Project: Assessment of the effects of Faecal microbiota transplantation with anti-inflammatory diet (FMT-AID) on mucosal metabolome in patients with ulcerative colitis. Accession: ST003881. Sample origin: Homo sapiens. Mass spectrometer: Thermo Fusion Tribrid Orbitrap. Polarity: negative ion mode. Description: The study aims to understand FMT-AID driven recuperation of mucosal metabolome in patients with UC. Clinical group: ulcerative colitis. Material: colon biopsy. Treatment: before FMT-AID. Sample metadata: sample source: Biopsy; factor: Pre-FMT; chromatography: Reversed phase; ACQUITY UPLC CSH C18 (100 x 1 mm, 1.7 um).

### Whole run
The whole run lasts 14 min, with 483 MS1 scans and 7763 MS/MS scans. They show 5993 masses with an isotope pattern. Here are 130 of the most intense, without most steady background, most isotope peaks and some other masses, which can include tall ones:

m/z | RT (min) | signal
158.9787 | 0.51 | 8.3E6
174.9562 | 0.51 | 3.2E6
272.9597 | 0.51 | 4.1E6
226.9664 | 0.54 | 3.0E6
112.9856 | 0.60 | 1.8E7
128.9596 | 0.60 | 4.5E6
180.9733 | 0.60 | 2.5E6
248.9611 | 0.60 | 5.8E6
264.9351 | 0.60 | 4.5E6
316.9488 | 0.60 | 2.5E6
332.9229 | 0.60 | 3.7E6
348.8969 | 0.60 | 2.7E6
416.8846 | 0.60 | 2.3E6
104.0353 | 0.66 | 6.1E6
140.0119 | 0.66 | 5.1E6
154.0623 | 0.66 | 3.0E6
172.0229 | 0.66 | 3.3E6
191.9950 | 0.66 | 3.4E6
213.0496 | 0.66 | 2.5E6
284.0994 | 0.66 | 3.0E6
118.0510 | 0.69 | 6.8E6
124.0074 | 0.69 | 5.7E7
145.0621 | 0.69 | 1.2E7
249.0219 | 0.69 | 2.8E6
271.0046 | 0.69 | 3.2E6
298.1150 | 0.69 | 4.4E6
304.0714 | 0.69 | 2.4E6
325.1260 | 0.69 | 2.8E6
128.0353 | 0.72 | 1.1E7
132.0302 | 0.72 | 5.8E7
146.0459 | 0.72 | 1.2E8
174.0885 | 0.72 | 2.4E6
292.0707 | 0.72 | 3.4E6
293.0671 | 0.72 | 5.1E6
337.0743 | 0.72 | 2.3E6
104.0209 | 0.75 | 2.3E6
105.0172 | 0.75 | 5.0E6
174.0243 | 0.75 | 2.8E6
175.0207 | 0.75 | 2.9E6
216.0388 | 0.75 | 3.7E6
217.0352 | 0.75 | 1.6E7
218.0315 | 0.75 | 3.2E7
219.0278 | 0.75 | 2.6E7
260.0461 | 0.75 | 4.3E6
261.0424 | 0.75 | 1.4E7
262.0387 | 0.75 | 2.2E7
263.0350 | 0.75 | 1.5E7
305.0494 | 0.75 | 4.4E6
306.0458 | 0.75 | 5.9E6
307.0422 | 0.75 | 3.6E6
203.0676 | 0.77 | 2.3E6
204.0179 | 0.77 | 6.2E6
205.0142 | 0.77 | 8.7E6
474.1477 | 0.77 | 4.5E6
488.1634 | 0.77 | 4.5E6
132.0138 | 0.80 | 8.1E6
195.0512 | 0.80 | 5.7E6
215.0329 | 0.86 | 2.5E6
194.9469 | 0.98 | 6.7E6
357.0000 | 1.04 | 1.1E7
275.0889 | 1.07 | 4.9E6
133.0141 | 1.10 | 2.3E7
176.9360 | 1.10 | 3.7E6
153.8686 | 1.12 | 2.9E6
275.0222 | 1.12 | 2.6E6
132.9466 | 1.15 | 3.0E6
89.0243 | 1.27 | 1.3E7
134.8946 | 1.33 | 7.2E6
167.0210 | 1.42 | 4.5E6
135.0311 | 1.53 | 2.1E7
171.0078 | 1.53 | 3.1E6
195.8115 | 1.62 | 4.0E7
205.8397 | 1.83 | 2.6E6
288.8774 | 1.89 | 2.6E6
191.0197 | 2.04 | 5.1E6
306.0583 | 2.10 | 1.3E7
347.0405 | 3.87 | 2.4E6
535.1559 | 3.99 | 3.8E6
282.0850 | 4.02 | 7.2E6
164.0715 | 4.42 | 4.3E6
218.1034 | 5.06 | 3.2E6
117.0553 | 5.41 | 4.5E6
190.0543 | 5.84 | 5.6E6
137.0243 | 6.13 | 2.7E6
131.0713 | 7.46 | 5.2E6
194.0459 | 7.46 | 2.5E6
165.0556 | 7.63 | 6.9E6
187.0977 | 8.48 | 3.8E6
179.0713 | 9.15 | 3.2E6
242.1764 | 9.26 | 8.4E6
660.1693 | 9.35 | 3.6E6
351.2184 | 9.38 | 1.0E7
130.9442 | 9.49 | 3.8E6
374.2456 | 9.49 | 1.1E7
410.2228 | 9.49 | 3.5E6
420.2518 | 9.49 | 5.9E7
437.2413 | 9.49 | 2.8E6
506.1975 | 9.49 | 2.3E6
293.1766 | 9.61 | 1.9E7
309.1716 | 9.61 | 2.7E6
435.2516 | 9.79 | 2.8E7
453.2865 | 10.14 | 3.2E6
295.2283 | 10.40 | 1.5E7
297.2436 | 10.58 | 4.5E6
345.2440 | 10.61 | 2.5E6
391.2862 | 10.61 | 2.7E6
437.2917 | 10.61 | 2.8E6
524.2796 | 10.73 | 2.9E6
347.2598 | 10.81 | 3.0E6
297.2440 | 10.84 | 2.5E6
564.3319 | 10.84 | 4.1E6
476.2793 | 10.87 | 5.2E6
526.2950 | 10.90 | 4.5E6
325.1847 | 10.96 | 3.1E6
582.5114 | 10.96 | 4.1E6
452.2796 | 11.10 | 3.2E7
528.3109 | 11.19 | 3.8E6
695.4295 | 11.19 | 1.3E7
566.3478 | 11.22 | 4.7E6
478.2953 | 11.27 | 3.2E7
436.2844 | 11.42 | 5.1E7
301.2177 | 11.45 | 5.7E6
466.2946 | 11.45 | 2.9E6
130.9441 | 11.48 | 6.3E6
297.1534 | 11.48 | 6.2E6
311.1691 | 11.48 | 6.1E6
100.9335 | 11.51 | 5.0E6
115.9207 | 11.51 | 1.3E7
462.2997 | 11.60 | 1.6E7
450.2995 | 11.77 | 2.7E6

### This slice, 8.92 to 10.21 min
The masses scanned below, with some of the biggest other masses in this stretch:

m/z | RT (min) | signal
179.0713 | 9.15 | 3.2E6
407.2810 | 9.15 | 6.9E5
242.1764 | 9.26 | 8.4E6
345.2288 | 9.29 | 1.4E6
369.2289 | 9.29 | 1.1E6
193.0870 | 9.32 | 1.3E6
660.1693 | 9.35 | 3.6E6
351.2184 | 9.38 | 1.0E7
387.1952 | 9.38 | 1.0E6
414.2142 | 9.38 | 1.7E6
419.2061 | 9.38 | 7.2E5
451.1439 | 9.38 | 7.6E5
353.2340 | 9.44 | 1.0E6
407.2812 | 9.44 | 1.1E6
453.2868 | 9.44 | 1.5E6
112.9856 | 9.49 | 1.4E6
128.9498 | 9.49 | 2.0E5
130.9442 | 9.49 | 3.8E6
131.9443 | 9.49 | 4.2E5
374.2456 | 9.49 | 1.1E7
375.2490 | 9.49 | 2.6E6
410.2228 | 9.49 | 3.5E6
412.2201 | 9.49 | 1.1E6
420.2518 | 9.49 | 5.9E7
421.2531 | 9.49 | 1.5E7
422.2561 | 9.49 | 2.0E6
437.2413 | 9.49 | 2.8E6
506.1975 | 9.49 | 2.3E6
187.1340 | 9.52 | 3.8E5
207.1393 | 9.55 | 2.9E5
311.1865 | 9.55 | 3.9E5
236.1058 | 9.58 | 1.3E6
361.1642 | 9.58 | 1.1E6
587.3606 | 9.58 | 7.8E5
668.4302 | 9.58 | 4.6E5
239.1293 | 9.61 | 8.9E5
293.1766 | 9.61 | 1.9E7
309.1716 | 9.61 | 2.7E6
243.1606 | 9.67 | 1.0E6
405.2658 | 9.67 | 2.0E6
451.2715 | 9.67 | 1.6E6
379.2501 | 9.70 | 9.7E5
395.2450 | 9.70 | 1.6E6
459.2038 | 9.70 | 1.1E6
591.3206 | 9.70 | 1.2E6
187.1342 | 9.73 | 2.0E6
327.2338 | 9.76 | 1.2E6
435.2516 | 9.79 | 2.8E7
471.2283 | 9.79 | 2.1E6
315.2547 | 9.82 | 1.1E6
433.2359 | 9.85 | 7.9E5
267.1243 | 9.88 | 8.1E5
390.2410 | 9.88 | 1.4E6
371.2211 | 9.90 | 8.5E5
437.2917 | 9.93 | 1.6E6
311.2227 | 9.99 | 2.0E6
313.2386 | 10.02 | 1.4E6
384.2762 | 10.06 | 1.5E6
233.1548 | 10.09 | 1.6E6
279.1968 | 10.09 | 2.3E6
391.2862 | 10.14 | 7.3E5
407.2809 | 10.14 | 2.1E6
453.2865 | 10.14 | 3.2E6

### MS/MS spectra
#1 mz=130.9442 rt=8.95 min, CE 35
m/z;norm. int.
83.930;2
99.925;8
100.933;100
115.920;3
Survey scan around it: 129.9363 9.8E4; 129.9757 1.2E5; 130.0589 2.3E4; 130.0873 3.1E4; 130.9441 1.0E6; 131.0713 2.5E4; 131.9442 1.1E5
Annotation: Reads as inorganic or metal-containing ion.

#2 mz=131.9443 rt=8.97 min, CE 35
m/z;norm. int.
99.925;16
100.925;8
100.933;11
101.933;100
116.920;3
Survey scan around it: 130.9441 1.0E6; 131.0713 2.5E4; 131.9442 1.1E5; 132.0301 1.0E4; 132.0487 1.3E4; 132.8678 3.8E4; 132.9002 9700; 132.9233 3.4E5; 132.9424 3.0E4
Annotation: Reads as inorganic or metal-containing ion.

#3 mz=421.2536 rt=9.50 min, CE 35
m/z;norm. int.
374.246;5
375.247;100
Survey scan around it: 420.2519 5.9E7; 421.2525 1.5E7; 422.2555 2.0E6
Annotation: The ion is C22H34N3O5-. The selected precursor is its M+1 isotope peak.

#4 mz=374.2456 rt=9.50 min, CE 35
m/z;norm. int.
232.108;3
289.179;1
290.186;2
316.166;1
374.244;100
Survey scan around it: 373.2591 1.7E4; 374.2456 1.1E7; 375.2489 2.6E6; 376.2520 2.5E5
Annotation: [M-H]- of C21H33N3O3; best candidate, uncertain: CC(C)(C)C(=O)Nc1cc(NC(=O)C(C)(C)C)cc(NC(=O)C(C)(C)C)c1.
Peaks:
374.244: precursor
316.166: C17H22N3O3-
290.186: C16H24N3O2-
289.179: C18H25O3-
232.108: C12H14N3O2-
Possible structures for C21H33N3O3 [M-H]- (probability):
CC(C)(C)C(=O)Nc1cc(NC(=O)C(C)(C)C)cc(NC(=O)C(C)(C)C)c1, p=0.65
CC(C)(C)C(=O)Nc1ccc(NC(=O)C(C)(C)C)c(NC(=O)C(C)(C)C)c1, p=0.03
other, p=0.32

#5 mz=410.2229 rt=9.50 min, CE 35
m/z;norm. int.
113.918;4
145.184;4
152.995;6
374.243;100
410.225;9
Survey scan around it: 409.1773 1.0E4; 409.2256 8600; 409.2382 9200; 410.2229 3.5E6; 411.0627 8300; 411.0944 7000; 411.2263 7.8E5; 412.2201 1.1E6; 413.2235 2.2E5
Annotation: Comes out with scan 4, and the two masses fit one molecule, C21H33N3O3, as [M-H]- there and [M+Cl]- here. The ion is then C21H33ClN3O3-.
Peaks:
374.243: C21H32N3O3-

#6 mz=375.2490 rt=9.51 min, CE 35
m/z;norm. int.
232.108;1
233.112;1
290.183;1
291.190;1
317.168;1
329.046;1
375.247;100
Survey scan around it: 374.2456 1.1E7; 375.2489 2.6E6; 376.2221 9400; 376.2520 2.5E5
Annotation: Ion formula probably C21H32N3O3-. The selected precursor is its M+1 isotope peak.

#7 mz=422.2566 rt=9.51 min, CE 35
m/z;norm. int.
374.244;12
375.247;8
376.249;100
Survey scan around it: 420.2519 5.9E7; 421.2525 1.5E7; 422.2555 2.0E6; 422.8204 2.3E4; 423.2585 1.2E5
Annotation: Ion formula probably C22H34N3O5-. The selected precursor is its M+2 isotope peak.

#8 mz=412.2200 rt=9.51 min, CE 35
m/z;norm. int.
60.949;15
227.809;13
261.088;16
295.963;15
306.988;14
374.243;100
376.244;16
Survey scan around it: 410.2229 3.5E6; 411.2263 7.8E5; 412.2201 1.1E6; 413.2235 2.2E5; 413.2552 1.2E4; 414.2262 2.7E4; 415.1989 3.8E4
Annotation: Ion formula probably C21H33ClN3O3-. The selected precursor is its M+2 isotope peak.

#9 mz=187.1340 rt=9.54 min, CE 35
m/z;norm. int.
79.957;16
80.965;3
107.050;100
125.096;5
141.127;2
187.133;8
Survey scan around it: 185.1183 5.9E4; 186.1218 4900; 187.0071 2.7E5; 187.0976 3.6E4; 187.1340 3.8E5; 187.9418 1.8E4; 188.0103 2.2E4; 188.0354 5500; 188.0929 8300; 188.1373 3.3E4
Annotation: The ion is C10H19O3-.
Peaks:
187.133: precursor
125.096: C8H13O-
107.050: C7H7O-

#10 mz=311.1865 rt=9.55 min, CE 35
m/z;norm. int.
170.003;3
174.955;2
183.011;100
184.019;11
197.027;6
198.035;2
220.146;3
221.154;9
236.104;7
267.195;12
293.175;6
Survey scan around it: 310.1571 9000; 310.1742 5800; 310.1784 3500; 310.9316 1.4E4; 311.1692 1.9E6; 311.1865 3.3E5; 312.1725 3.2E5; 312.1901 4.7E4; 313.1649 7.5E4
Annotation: The ion is C17H27O5-. This ion alone may not settle the call. The spectrum may be mixed.

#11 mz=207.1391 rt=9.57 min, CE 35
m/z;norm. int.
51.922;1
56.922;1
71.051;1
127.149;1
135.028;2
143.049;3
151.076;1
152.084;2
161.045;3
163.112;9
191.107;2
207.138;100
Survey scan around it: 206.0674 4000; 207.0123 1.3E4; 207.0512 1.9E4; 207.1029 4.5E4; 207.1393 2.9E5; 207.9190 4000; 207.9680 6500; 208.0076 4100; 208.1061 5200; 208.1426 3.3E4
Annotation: Ion formula probably C13H19O2-.
Peaks:
207.138: precursor
191.107: C12H15O2-
163.112: C11H15O-
152.084: C9H12O2-•
151.076: C9H11O2-

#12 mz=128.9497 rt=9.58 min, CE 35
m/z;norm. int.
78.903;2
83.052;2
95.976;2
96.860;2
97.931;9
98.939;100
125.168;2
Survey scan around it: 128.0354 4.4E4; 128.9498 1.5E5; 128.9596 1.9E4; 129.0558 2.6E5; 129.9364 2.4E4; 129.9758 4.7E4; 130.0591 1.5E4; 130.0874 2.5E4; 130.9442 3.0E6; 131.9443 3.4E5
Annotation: Reads as inorganic or metal-containing ion. A better scan would help confirm this. The spectrum may be mixed.

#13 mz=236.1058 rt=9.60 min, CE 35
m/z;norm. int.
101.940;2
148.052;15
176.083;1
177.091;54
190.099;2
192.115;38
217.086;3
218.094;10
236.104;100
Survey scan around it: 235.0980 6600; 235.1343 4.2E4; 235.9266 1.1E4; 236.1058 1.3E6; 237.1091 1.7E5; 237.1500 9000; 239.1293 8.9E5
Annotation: Losses from the precursor: H2O to 218.094, CO2 to 192.115. Formula candidates: C9H19NO4P-, score 0.16.

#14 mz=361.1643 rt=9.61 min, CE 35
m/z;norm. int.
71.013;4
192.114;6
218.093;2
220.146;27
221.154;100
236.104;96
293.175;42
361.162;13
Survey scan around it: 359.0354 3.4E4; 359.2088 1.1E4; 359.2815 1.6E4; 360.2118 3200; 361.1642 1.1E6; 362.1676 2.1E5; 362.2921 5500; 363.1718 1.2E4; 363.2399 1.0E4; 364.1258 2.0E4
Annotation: [M-H+HCOONa]- of C17H26O4; best candidate, uncertain: CC(C)(C)C1=CC(O)(CCC(=O)O)C=C(C(C)(C)C)C1=O. This ion alone may not settle the call.
Peaks:
361.162: precursor
293.175: C17H25O4-
236.104: C13H16O4-•
221.154: C14H21O2-
220.146: C14H20O2-•

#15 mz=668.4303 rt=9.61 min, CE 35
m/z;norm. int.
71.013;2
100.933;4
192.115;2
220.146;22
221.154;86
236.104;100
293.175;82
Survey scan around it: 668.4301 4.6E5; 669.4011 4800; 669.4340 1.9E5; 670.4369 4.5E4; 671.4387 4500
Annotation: Ion C36H63NO8P-; neutral C36H64NO8P, RDBE 6; structure open.
Peaks:
293.175: C17H25O4-
236.104: C9H19NO4P-
221.154: C14H21O2-

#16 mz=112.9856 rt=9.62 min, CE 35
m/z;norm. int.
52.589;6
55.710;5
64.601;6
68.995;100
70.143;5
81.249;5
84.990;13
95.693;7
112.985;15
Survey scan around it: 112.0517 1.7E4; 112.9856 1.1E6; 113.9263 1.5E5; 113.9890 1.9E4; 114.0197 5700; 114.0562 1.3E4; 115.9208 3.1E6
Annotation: [M-H]- of C2HF3O2, probably Trifluoroacetic acid, O=C(O)C(F)(F)F.
Peaks:
112.985: precursor
84.990: CF3O-
68.995: CF3-
Possible structures for C2HF3O2 [M-H]- (probability):
Trifluoroacetic acid, O=C(O)C(F)(F)F, p=0.81
other, p=0.19

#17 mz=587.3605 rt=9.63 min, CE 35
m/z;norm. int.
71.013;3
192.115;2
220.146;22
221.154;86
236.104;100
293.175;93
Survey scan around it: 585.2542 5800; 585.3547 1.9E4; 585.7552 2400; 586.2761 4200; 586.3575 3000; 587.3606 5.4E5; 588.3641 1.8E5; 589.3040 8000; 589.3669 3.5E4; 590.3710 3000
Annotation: Comes out with scan 14, and together they fit one molecule, C17H26O4, as [M-H+HCOONa]- there and [2M-H]- here. That would make the ion C34H51O8-.
Peaks:
293.175: C17H25O4-
236.104: C13H16O4-•
221.154: C14H21O2-
220.146: C14H20O2-•

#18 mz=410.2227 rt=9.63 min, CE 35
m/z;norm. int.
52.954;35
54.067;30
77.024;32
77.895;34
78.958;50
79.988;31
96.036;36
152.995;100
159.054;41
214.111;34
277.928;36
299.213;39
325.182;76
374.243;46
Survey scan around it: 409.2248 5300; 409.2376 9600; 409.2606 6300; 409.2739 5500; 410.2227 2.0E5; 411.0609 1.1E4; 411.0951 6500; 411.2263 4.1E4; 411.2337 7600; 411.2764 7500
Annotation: Appears at about the same time as scan 4, and the two masses fit one molecule, C21H33N3O3, as [M-H]- there and [M+Cl]- here. That would make the ion C21H33ClN3O3-.

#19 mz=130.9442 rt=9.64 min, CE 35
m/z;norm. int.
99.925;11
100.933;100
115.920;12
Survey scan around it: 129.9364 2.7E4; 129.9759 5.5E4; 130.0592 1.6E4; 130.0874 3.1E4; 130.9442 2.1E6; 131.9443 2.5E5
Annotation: Reads as inorganic or metal-containing ion.

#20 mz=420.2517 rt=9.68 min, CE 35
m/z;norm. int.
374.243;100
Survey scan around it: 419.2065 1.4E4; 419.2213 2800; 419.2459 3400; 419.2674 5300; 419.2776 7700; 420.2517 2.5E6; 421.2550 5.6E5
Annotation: Appears at about the same time as scan 4, and together they fit one molecule, C21H33N3O3, as [M-H]- there and [M+HCOO]- here. So this ion is probably C22H34N3O5-.
Peaks:
374.243: C21H32N3O3-

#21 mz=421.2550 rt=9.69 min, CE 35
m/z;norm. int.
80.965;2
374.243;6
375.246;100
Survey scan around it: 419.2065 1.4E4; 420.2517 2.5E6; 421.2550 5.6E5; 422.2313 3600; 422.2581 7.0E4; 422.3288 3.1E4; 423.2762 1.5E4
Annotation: The ion is C22H34N3O5-. The selected precursor is its M+1 isotope peak.

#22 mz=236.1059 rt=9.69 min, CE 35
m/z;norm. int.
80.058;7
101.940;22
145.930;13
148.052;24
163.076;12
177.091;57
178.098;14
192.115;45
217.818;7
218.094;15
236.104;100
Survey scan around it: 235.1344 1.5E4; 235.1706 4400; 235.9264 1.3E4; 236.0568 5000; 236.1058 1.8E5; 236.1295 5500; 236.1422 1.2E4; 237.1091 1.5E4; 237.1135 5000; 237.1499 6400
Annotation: Losses from the precursor: H2O to 218.094, CO2 to 192.115. Formula candidates: C9H19NO4P-, score 0.15.

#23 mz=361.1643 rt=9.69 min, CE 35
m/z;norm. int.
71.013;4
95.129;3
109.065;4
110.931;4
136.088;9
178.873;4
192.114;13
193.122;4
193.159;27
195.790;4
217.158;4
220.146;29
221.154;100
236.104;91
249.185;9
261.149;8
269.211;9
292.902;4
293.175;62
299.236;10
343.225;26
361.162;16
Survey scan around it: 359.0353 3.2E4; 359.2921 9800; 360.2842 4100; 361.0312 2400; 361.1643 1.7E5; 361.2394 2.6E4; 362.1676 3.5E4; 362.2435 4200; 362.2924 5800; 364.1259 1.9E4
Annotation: [M-H+HCOONa]- of C17H26O4; best candidate, uncertain: CC(C)(C)C1=CC(O)(CCC(=O)O)C=C(C(C)(C)C)C1=O. This ion alone may not settle the call.
Peaks:
361.162: precursor
293.175: C17H25O4-
261.149: C16H21O3-
249.185: C16H25O2-
236.104: C13H16O4-•
221.154: C14H21O2-
220.146: C14H20O2-•
193.159: C13H21O-
192.114: C12H16O2-•
109.065: C7H9O-

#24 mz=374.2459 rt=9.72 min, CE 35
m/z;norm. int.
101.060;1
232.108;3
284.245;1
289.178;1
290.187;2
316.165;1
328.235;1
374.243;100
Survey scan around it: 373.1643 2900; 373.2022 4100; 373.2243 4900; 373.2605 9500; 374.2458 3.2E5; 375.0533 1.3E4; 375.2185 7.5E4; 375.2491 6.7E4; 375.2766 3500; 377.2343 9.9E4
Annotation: Ion formula probably C21H32N3O3-. Class: Benzene and substituted derivatives.
Peaks:
374.243: precursor
316.165: C17H22N3O3-
232.108: C12H14N3O2-
101.060: C5H9O2-

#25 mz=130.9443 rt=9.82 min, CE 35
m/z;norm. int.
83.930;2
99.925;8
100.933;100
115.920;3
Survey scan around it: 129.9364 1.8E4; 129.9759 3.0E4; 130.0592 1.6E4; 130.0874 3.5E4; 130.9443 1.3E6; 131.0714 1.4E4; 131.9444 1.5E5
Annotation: Reads as inorganic or metal-containing ion.

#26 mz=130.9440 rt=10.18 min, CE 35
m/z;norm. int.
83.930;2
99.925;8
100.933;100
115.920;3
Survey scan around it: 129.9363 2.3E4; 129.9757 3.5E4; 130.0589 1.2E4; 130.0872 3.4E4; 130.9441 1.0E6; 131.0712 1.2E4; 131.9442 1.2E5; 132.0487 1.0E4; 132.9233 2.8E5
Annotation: Reads as inorganic or metal-containing ion.

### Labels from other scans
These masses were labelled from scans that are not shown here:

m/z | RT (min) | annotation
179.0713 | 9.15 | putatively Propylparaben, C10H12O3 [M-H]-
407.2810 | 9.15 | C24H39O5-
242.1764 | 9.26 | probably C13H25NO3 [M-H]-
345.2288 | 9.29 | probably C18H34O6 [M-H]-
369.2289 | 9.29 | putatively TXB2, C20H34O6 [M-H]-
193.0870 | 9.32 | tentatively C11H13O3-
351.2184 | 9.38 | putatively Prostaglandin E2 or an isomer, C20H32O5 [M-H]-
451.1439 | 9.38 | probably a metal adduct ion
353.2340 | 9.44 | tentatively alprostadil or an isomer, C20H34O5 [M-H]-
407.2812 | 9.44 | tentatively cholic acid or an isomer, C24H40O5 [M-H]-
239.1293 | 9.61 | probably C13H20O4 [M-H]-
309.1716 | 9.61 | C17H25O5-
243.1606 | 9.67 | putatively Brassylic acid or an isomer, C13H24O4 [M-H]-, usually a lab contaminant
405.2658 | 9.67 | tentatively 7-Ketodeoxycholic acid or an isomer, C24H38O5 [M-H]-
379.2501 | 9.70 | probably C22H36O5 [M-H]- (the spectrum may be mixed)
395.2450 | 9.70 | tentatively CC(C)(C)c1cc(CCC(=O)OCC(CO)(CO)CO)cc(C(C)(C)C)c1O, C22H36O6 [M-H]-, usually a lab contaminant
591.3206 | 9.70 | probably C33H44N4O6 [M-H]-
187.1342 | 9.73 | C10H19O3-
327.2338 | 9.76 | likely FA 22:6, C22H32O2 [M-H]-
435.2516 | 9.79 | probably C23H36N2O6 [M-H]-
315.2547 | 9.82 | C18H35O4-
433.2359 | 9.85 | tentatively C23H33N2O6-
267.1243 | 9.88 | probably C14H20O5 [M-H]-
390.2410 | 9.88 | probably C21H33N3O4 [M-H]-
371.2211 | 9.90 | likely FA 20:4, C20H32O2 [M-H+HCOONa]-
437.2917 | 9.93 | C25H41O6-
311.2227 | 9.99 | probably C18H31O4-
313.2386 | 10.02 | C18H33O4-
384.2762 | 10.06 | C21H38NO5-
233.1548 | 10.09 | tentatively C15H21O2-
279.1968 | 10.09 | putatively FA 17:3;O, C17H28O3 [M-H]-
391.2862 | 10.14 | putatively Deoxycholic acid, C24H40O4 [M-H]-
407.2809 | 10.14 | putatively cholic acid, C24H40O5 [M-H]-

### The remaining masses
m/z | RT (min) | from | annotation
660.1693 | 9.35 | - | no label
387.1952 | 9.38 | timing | probably [M+Cl]- of the molecule that gives 351.2184 (putatively Prostaglandin E2 or an isomer)
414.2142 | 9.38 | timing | probably [M+NO3]- of the molecule that gives 351.2184 (putatively Prostaglandin E2 or an isomer)
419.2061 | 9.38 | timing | probably [M-H+HCOONa]- of the molecule that gives 351.2184 (putatively Prostaglandin E2 or an isomer)
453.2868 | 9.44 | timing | probably [M+HCOO]- of the molecule that gives 407.2812 (tentatively cholic acid or an isomer)
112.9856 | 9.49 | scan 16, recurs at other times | likely Trifluoroacetic acid, C2HF3O2 [M-H]-, usually a lab contaminant (perhaps background, or a peak's tail)
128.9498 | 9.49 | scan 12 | probably an inorganic or metal-containing ion
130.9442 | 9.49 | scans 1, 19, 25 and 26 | probably an inorganic or metal-containing ion
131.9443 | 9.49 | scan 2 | probably an inorganic or metal-containing ion
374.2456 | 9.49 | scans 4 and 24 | tentatively CC(C)(C)C(=O)Nc1cc(NC(=O)C(C)(C)C)cc(NC(=O)C(C)(C)C)c1, C21H33N3O3 [M-H]-, usually a lab contaminant
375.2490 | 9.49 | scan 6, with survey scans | probably an isotope peak of 374.2456
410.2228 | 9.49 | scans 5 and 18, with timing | probably [M+Cl]- of the molecule that gives 374.2456 (C21H33N3O3), usually a lab contaminant
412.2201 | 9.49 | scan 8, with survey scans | probably an isotope peak of 410.2228
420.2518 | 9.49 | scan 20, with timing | probably [M+HCOO]- of the molecule that gives 374.2456 (C21H33N3O3), usually a lab contaminant
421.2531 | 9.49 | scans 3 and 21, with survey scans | probably an isotope peak of 420.2518
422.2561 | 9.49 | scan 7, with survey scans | probably an isotope peak of 420.2518
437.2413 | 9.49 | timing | probably [M+NO3]- of the molecule that gives 374.2456 (C21H33N3O3), usually a lab contaminant
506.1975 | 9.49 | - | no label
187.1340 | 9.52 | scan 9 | C10H19O3-
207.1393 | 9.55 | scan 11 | tentatively C13H19O2-
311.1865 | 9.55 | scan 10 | probably C17H27O5- (the spectrum may be mixed)
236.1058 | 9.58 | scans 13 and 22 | no label
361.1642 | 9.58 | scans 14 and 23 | tentatively CC(C)(C)C1=CC(O)(CCC(=O)O)C=C(C(C)(C)C)C1=O, C17H26O4 [M-H+HCOONa]-, usually a lab contaminant
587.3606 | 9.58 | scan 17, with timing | probably [2M-H]- of the molecule that gives 361.1642 (tentatively CC(C)(C)C1=CC(O)(CCC(=O)O)C=C(C(C)(C)C)C1=O), usually a lab contaminant
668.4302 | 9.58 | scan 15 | C36H63NO8P-
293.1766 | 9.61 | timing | probably [M-H]- of the molecule that gives 361.1642 (tentatively CC(C)(C)C1=CC(O)(CCC(=O)O)C=C(C(C)(C)C)C1=O), usually a lab contaminant
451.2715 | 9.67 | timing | probably [M+HCOO]- of the molecule that gives 405.2658 (tentatively 7-Ketodeoxycholic acid or an isomer)
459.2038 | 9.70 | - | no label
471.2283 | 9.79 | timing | probably [M+Cl]- of the molecule that gives 435.2516 (C23H36N2O6)
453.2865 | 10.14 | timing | probably [M+HCOO]- of the molecule that gives 407.2809 (putatively cholic acid)

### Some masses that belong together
- At 9.38 min, 4 masses probably come from one molecule, putatively Prostaglandin E2 or an isomer (C20H32O5): 351.2184 [M-H]-, 387.1952 [M+Cl]-, 414.2142 [M+NO3]- and 419.2061 [M-H+HCOONa]-.
- At 9.44 min, 2 masses probably come from one molecule, tentatively cholic acid or an isomer (C24H40O5): 407.2812 [M-H]- and 453.2868 [M+HCOO]-.
- At 9.49 min, 4 masses probably come from one molecule, tentatively CC(C)(C)C(=O)Nc1cc(NC(=O)C(C)(C)C)cc(NC(=O)C(C)(C)C)c1 (C21H33N3O3), usually a lab contaminant: 374.2456 [M-H]-, 420.2518 [M+HCOO]-, 410.2228 [M+Cl]- and 437.2413 [M+NO3]-.
- At 9.58 min, 3 masses probably come from one molecule, tentatively CC(C)(C)C1=CC(O)(CCC(=O)O)C=C(C(C)(C)C)C1=O (C17H26O4), usually a lab contaminant: 361.1642 [M-H+HCOONa]-, 293.1766 [M-H]- and 587.3606 [2M-H]-.
- At 9.67 min, 2 masses probably come from one molecule, tentatively 7-Ketodeoxycholic acid or an isomer (C24H38O5): 405.2658 [M-H]- and 451.2715 [M+HCOO]-.
- At 9.79 min, 2 masses probably come from one molecule, C23H36N2O6: 435.2516 [M-H]- and 471.2283 [M+Cl]-.
- At 10.14 min, 2 masses probably come from one molecule, putatively cholic acid (C24H40O5): 407.2809 [M-H]- and 453.2865 [M+HCOO]-.